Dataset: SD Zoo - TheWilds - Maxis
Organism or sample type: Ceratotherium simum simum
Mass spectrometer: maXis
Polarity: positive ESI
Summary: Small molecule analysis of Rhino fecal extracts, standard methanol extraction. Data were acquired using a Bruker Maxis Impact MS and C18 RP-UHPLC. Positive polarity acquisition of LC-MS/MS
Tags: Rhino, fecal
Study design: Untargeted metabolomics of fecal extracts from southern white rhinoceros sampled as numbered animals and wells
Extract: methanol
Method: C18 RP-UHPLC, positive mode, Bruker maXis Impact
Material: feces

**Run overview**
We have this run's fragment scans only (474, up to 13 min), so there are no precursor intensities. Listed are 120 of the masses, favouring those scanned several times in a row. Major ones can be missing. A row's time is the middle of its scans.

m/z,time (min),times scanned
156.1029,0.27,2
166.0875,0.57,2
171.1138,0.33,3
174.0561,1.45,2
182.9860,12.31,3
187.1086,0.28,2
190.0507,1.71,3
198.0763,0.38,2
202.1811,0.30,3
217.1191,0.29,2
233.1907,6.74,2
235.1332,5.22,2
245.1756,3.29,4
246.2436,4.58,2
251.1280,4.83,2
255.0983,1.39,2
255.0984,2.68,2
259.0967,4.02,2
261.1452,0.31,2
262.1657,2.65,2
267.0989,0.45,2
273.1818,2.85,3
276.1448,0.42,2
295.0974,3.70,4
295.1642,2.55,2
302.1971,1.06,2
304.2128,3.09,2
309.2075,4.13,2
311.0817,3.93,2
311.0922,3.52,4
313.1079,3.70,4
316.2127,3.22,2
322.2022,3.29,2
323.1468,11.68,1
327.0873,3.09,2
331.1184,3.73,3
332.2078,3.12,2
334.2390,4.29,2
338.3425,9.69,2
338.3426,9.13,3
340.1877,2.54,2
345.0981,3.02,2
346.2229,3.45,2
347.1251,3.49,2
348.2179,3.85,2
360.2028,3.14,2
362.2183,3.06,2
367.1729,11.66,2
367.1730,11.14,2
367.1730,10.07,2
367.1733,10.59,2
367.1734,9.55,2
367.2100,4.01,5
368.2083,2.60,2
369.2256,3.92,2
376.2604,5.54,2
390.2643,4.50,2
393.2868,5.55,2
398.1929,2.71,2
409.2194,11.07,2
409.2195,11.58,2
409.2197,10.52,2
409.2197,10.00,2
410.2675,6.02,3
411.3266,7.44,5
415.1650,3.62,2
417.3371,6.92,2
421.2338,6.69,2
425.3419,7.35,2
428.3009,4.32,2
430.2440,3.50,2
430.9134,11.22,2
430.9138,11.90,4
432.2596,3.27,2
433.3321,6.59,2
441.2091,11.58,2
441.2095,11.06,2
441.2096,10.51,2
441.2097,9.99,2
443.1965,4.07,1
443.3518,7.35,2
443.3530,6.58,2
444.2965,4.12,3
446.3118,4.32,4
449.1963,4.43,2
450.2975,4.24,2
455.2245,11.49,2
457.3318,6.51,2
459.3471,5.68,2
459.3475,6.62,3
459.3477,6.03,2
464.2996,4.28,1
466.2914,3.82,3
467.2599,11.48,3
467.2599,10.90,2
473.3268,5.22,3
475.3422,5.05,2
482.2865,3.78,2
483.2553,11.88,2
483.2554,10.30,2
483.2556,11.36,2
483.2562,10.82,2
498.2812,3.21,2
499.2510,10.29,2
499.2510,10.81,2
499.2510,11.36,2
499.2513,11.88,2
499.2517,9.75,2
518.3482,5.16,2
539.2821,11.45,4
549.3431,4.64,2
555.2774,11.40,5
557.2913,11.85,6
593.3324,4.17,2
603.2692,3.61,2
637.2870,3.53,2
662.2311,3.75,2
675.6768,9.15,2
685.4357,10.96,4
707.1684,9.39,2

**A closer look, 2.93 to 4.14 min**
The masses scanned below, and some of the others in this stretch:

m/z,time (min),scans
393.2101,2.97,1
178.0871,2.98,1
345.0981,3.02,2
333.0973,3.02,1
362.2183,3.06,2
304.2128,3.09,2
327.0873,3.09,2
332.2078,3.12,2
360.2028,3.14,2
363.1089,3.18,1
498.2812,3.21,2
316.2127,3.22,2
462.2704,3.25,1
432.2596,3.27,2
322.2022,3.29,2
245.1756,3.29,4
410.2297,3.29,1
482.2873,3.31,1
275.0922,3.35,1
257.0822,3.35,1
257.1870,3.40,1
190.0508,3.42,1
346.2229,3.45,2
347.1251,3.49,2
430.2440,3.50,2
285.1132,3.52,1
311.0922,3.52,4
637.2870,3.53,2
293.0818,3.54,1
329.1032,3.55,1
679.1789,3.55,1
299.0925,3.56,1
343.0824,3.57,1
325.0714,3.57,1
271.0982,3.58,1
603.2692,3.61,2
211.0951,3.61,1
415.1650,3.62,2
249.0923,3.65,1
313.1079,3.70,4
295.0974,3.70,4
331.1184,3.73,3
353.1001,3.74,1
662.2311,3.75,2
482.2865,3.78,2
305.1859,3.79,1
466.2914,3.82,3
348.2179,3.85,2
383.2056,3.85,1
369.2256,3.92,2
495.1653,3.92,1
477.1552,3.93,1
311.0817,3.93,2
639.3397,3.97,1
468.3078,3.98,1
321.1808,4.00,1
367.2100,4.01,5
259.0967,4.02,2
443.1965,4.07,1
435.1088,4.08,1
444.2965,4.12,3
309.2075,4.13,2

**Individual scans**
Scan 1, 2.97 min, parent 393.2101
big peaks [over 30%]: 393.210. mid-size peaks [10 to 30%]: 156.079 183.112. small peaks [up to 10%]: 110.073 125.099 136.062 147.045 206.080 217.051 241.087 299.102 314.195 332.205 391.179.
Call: Composition C16H34NaO9+; not identified further. Another ion of the same compound would help confirm this.

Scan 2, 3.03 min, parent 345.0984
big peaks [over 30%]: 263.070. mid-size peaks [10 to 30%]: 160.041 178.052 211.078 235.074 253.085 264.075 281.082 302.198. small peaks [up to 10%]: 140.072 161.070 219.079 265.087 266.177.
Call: Best ion formula, uncertain: C18H17O7+.

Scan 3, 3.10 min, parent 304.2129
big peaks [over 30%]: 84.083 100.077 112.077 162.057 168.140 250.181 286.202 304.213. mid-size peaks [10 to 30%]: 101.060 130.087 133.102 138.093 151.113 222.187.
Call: C15H30NO5+; most likely C15H29NO5 as [M+H]+. No structure assigned. Confidence 0.99. Class: Fatty Acyls.
Assigned peaks:
  100.077: C5H10NO+
  101.060: C5H9O2+
  112.077: C6H10NO+ loss of C9H20O4
  130.087: C6H12NO2+ loss of C9H18O3
  133.102: C10H13+
  138.093: C8H12NO+
  151.113: C10H15O+
  168.140: C10H18NO+ loss of C5H12O4
  222.187: C14H24NO+
  250.181: C15H24NO2+ loss of 3 H2O
  304.213: precursor
Candidates for C15H29NO5 [M+H]+, with the chance of each:
  O=C(O)CCCCCCCC(O)CNCCCCC(=O)O (in silico): 11%
  other: 89%

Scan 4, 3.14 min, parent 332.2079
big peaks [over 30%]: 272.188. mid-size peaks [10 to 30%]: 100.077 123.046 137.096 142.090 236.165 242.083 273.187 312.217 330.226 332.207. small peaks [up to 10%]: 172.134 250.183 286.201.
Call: C16H30NO6+; most likely C16H29NO6 as [M+H]+. No structure assigned. This scan alone may not settle the call. Confidence 0.73.
Assigned peaks:
  100.077: C5H10NO+
  172.134: C9H18NO2+ loss of C7H12O4
  236.165: C14H22NO2+
  250.183: C15H24NO2+
  272.188: C14H26NO4+ loss of C2H4O2
  332.207: precursor

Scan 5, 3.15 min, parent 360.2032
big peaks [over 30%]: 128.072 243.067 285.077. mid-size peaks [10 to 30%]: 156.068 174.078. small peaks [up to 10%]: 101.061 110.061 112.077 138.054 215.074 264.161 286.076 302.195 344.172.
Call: Composition C17H30NO7+; not identified further. This scan alone may not settle the call. Some main peaks are unassigned, so the spectrum may be mixed.

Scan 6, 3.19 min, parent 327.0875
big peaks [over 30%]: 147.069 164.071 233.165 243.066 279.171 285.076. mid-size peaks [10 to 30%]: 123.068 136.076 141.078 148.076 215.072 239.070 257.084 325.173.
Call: C18H15O6+; most likely C18H14O6 as [M+H]+. No structure assigned. Some main peaks are unassigned, so the spectrum may be mixed.

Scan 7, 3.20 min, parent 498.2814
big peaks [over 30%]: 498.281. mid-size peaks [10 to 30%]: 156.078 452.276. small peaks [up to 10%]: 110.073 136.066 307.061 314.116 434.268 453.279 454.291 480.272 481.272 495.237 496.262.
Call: Losses from the precursor: H2O to 480.272, CH2O2 + H2O to 434.268.

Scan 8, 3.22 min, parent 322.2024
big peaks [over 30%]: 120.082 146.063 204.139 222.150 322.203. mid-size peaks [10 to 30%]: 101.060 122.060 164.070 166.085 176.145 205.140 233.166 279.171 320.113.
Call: C18H28NO4+; most likely C18H27NO4 as [M+H]+. No structure assigned. Confidence 0.74.
Assigned peaks:
  101.060: C5H9O2+
  120.082: C8H10N+
  122.060: C7H8NO+
  176.145: C12H18N+ loss of C6H10O4
  204.139: C13H18NO+ loss of C5H10O3
  222.150: C13H20NO2+ loss of C5H8O2
  322.203: precursor

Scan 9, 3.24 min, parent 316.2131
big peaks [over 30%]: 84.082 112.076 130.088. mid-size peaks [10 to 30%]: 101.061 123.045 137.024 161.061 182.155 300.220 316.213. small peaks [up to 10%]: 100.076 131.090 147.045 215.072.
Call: Best ion formula, uncertain: C16H30NO5+. Confidence 0.51.
Assigned peaks:
  84.082: C5H10N+
  100.076: C5H10NO+
  101.061: C5H9O2+
  112.076: C6H10NO+
  130.088: C6H12NO2+ loss of C10H18O3
  137.024: C7H5O3+
  147.045: C9H7O2+
  161.061: C10H9O2+
  182.155: C11H20NO+ loss of C5H10O4

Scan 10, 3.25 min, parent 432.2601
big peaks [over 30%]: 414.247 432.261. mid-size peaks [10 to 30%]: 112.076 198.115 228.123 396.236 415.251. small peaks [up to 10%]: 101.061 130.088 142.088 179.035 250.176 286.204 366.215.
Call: Losses from the precursor: C6H10O4 to 286.204. Low-mass fragments fit 142.088 C7H12NO2+, 130.088 C6H12NO2+, 101.061 C5H9O2+.

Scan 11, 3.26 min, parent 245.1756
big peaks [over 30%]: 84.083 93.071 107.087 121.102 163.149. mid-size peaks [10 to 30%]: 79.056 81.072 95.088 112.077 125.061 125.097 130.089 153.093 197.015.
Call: Low-mass fragments fit 125.097 C8H13O+.

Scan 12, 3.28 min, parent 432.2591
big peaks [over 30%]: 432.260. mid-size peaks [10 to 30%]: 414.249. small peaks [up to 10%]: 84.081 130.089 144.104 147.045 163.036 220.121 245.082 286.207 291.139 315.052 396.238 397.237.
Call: Losses from the precursor: H2O to 414.249, 2 H2O to 396.238. Low-mass fragments fit 144.104 C7H14NO2+, 84.081 C5H10N+.

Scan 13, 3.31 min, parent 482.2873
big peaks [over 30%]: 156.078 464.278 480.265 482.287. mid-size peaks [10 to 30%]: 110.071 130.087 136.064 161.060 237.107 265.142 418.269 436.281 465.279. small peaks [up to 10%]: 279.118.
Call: Losses from the precursor: H2O to 464.278.

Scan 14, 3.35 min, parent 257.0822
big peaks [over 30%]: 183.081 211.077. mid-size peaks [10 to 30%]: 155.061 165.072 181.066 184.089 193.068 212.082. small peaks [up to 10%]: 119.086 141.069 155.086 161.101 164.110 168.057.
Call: C15H13O4+; most likely C15H12O4 as [M+H]+. No structure assigned. Confidence 0.83.
Assigned peaks:
  165.072: C13H9+ loss of C2H4O4
  181.066: C13H9O+ loss of C2H4O3
  183.081: C13H11O+ loss of C2H2O3
  184.089: C13H12O+•
  211.077: C14H11O2+ loss of CH2O2
Candidates for C15H12O4 [M+H]+, with the chance of each:
  2-pyrano[4,3-c]chromen-9-ylpropanoic acid, CC(C(=O)O)c1ccc2c(c1)C1=COC=CC1=CO2: 17%
  2-dibenzo-p-dioxin-2-ylpropanoic acid, CC(C(=O)O)c1ccc2c(c1)Oc1ccccc1O2: 4%
  other: 79%

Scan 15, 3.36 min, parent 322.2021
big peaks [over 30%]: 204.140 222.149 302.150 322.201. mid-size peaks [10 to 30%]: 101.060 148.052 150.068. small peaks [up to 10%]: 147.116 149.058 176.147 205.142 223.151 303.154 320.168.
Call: Unassigned.

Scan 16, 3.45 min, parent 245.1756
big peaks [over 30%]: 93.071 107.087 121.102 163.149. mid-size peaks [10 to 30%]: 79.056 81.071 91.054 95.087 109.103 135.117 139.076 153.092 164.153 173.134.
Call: C13H25O4+; most likely C13H24O4 as [M+H]+. No structure assigned. Confidence 0.94. Class: Prenol lipids.
Assigned peaks:
  81.071: C6H9+ loss of C7H16O4
  91.054: C7H7+
  93.071: C7H9+
  95.087: C7H11+ loss of C6H14O4
  109.103: C8H13+ loss of C5H12O4
  121.102: C9H13+
  135.117: C10H15+
  163.149: C12H19+
  173.134: C13H17+

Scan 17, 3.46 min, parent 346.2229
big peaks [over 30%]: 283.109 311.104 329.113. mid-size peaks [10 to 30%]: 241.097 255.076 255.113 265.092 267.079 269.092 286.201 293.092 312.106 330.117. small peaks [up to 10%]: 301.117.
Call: Best ion formula, uncertain: C17H32NO6+. This scan alone may not settle the call. Some main peaks are unassigned, so the spectrum may be mixed.

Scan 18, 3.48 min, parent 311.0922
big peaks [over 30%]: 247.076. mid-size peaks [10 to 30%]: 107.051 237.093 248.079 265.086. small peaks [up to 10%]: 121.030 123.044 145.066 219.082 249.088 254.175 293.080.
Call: C18H15O5+; most likely C18H14O5 as [M+H]+. No structure assigned. Confidence 0.72.
Assigned peaks:
  107.051: C7H7O+
  121.030: C7H5O2+ loss of C11H10O3
  145.066: C10H9O+ loss of C8H6O4
  219.082: C16H11O+ loss of C2H4O4
  237.093: C16H13O2+ loss of C2H2O3
  247.076: C17H11O2+ loss of CH2O2 + H2O

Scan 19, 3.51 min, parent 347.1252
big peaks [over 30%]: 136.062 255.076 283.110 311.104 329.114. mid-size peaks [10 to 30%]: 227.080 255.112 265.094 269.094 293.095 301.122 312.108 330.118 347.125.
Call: Best ion formula, uncertain: C17H19N2O6+. Confidence 0.62.
Assigned peaks:
  136.062: C4H10NO4+
  227.080: C10H13NO5+•
  255.076: C11H13NO6+•
  269.094: C15H13N2O3+ loss of C2H6O3
  283.110: C16H15N2O3+ loss of CH2O2 + H2O
  293.095: C17H13N2O3+ loss of 3 H2O
  301.122: C16H17N2O4+ loss of CH2O2
  311.104: C17H15N2O4+ loss of 2 H2O
  347.125: precursor

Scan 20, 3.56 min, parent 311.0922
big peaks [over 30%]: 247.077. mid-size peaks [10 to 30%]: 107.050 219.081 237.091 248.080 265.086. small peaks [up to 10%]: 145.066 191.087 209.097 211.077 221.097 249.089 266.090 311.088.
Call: C18H15O5+; most likely C18H14O5 as [M+H]+. No structure assigned. Confidence 0.88.
Assigned peaks:
  107.050: C7H7O+
  145.066: C10H9O+ loss of C8H6O4
  191.087: C15H11+ loss of C3H4O5
  209.097: C15H13O+ loss of C3H2O4
  211.077: C14H11O2+ loss of C4H4O3
  221.097: C16H13O+ loss of C2H2O4
  247.077: C17H11O2+ loss of CH2O2 + H2O

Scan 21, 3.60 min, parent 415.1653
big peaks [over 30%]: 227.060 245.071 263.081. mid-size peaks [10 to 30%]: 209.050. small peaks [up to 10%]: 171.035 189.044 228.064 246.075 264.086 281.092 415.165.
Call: Candidate ion formulas, none certain: C17H27N4O6S+, score 0.10.

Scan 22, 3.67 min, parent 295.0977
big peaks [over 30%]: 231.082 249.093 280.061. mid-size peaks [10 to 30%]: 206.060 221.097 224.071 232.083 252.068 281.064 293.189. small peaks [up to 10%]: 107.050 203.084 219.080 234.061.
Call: Best ion formula, uncertain: C18H15O4+. This scan alone may not settle the call. Some main peaks are unassigned, so the spectrum may be mixed.

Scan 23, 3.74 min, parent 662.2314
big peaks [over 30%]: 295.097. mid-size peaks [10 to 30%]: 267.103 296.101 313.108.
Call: Candidate ion formulas, none certain: C28H40NO17+, score 0.77. Top candidate: [M+NH4]+ of C28H36O17. Assuming C28H40NO17+: assigned ions: 313.108 C18H17O5+, 295.097 C18H15O4+, 267.103 C17H15O3+.

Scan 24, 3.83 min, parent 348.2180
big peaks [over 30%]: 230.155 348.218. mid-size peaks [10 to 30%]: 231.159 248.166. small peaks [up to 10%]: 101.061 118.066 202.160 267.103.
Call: Composition C20H30NO4+; not identified further. Confidence 0.99.
Assigned peaks:
  101.061: C5H9O2+
  118.066: C8H8N+
  202.160: C14H20N+ loss of C6H10O4
  230.155: C15H20NO+ loss of C5H10O3
  248.166: C15H22NO2+ loss of C5H8O2
  348.218: precursor

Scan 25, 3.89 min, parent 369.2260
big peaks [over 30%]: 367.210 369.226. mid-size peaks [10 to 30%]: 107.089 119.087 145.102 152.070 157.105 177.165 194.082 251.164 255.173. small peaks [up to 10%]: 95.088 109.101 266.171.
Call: Best ion formula, uncertain: C18H34NaO6+. This scan alone may not settle the call.

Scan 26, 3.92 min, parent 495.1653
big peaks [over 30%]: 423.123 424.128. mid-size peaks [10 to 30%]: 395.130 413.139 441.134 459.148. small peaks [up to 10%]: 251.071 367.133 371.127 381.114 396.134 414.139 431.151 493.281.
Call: Best ion formula, uncertain: C27H27O9+. Confidence 0.52.
Assigned peaks:
  251.071: C16H11O3+
  381.114: C25H17O4+
  395.130: C26H19O4+
  413.139: C26H21O5+
  423.123: C27H19O5+
  431.151: C26H23O6+ loss of CH2O2 + H2O
  459.148: C27H23O7+ loss of 2 H2O

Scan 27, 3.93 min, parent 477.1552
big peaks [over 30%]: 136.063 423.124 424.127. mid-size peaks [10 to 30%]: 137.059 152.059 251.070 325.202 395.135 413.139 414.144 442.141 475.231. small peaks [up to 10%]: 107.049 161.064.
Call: Best ion formula, uncertain: C27H25O8+. This scan alone may not settle the call.

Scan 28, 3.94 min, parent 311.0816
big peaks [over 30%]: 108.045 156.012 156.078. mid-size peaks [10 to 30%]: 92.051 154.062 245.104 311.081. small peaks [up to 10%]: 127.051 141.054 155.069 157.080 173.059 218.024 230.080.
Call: Likely Sulfadimethoxine, COc1cc(NS(=O)(=O)c2ccc(N)cc2)nc(OC)n1 (C12H14N4O4S, [M+H]+). Confidence 0.79. Class: Benzene and substituted derivatives.
Assigned peaks:
  92.051: C6H6N+ from *c1ccc(N)cc1
  108.045: C6H6NO+
  127.051: C5H7N2O2+ loss of C7H8N2O2S
  154.062: C6H8N3O2+ from *Nc1cc(OC)nc(OC)n1
  156.012: C6H6NO2S+ from *S(=O)(=O)c1ccc(N)cc1
  156.078: C6H10N3O2+ from *Nc1cc(OC)nc(OC)n1
  218.024: C6H8N3O4S+ from *S(=O)(=O)Nc1cc(OC)nc(OC)n1
  245.104: C12H13N4O2+ loss of H2O2S
  311.081: precursor
Candidates for C12H14N4O4S [M+H]+, with the chance of each:
  Sulfadimethoxine, COc1cc(NS(=O)(=O)c2ccc(N)cc2)nc(OC)n1: 79%
  sulphamoprine, COc1cc(OC)nc(NS(=O)(=O)c2ccc(N)cc2)n1: 9%
  Sulfadoxine, COc1ncnc(NS(=O)(=O)c2ccc(N)cc2)c1OC: 5%
  other: 7%

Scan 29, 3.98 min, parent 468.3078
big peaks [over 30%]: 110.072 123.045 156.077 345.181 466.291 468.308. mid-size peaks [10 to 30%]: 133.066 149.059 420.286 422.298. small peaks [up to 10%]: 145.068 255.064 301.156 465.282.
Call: Best ion formula, uncertain: C24H42N3O6+. Confidence 0.63.
Assigned peaks:
  110.072: C5H8N3+
  133.066: C9H9O+
  149.059: C7H7N3O+•
  156.077: C6H10N3O2+
  255.064: C10H11N2O6+
  468.308: precursor

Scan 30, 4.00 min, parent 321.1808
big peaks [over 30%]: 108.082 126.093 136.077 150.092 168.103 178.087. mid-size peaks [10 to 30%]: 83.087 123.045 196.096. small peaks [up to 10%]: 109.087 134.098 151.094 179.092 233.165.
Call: C17H25N2O4+; most likely C17H24N2O4 as [M+H]+. No structure assigned. Confidence 0.89.
Assigned peaks:
  108.082: C7H10N+
  134.098: C9H12N+ loss of C8H13NO4
  136.077: C8H10NO+ loss of C9H15NO3
  150.092: C9H12NO+ loss of C8H13NO3
  168.103: C9H14NO2+ loss of C8H11NO2
  178.087: C10H12NO2+ loss of C7H13NO2
  233.165: C14H21N2O+ loss of C3H4O3

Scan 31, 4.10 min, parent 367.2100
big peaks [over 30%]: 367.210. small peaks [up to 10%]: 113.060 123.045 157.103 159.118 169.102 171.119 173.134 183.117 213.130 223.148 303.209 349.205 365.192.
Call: Low-mass fragments fit 173.134 C13H17+, 171.119 C13H15+, 169.102 C13H13+, 159.118 C12H15+, 157.103 C12H13+.

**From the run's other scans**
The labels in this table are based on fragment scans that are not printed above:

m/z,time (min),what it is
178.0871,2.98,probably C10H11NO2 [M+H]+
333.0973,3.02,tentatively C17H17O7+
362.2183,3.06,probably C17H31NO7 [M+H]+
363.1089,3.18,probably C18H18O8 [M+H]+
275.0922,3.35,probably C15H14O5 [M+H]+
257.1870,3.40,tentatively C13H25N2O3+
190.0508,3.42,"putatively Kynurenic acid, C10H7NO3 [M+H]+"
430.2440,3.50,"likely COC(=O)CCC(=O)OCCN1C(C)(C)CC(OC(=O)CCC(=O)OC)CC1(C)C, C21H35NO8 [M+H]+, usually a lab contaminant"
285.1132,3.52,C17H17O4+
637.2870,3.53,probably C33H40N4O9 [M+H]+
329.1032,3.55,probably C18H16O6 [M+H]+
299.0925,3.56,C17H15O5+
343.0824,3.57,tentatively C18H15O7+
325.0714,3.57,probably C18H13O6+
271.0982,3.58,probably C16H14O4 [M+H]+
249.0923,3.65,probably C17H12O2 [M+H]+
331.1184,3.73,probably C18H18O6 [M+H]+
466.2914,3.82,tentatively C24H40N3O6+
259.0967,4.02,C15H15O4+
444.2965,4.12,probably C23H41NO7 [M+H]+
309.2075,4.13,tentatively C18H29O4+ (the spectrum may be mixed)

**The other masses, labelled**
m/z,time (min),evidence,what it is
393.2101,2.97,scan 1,probably C16H34NaO9+
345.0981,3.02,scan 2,tentatively C18H17O7+
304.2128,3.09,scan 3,probably C15H29NO5 [M+H]+
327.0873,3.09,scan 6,probably C18H14O6 [M+H]+ (the spectrum may be mixed)
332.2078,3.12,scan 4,probably C16H29NO6 [M+H]+
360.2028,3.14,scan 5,probably C17H30NO7+ (the spectrum may be mixed)
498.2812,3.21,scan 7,unlabelled
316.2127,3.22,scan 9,tentatively C16H30NO5+
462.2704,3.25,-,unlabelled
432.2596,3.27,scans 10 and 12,unlabelled
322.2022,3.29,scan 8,probably C18H27NO4 [M+H]+
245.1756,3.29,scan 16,probably C13H24O4 [M+H]+
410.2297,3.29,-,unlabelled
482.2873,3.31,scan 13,unlabelled
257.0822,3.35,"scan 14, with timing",probably [M+H-H2O]+ of the molecule that gives 275.0922 (C15H14O5)
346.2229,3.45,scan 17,tentatively C17H32NO6+ (the spectrum may be mixed)
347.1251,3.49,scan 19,tentatively C17H19N2O6+
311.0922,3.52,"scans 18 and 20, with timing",probably [M+H-H2O]+ of the molecule that gives 329.1032 (C18H16O6)
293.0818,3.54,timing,probably [M+H-2H2O]+ of the molecule that gives 329.1032 (C18H16O6)
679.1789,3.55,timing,probably [2M+Na]+ of the molecule that gives 329.1032 (C18H16O6)
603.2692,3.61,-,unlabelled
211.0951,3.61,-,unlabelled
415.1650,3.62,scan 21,unlabelled
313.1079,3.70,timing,probably [M+H-H2O]+ of the molecule that gives 331.1184 (C18H18O6)
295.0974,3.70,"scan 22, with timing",probably [M+H-2H2O]+ of the molecule that gives 331.1184 (C18H18O6)
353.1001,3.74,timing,probably [M+Na]+ of the molecule that gives 331.1184 (C18H18O6)
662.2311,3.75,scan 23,unlabelled
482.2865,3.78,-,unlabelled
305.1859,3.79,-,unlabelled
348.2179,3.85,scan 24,C20H30NO4+
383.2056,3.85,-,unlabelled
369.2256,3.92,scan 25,tentatively C18H34NaO6+
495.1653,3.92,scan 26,tentatively C27H27O9+
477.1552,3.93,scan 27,tentatively C27H25O8+
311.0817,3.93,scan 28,"likely Sulfadimethoxine, C12H14N4O4S [M+H]+, often an added standard"
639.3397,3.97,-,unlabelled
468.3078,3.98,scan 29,tentatively C24H42N3O6+
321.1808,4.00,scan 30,probably C17H24N2O4 [M+H]+
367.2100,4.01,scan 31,unlabelled
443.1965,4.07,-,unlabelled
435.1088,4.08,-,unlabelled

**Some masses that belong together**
- At 3.35 min, 2 masses probably come from one molecule, C15H14O5: 275.0922 [M+H]+ and 257.0822 [M+H-H2O]+.
- At 3.55 min, 4 masses probably come from one molecule, C18H16O6: 329.1032 [M+H]+, 311.0922 [M+H-H2O]+, 293.0818 [M+H-2H2O]+ and 679.1789 [2M+Na]+.
- At 3.73 min, 4 masses probably come from one molecule, C18H18O6: 331.1184 [M+H]+, 353.1001 [M+Na]+, 313.1079 [M+H-H2O]+ and 295.0974 [M+H-2H2O]+.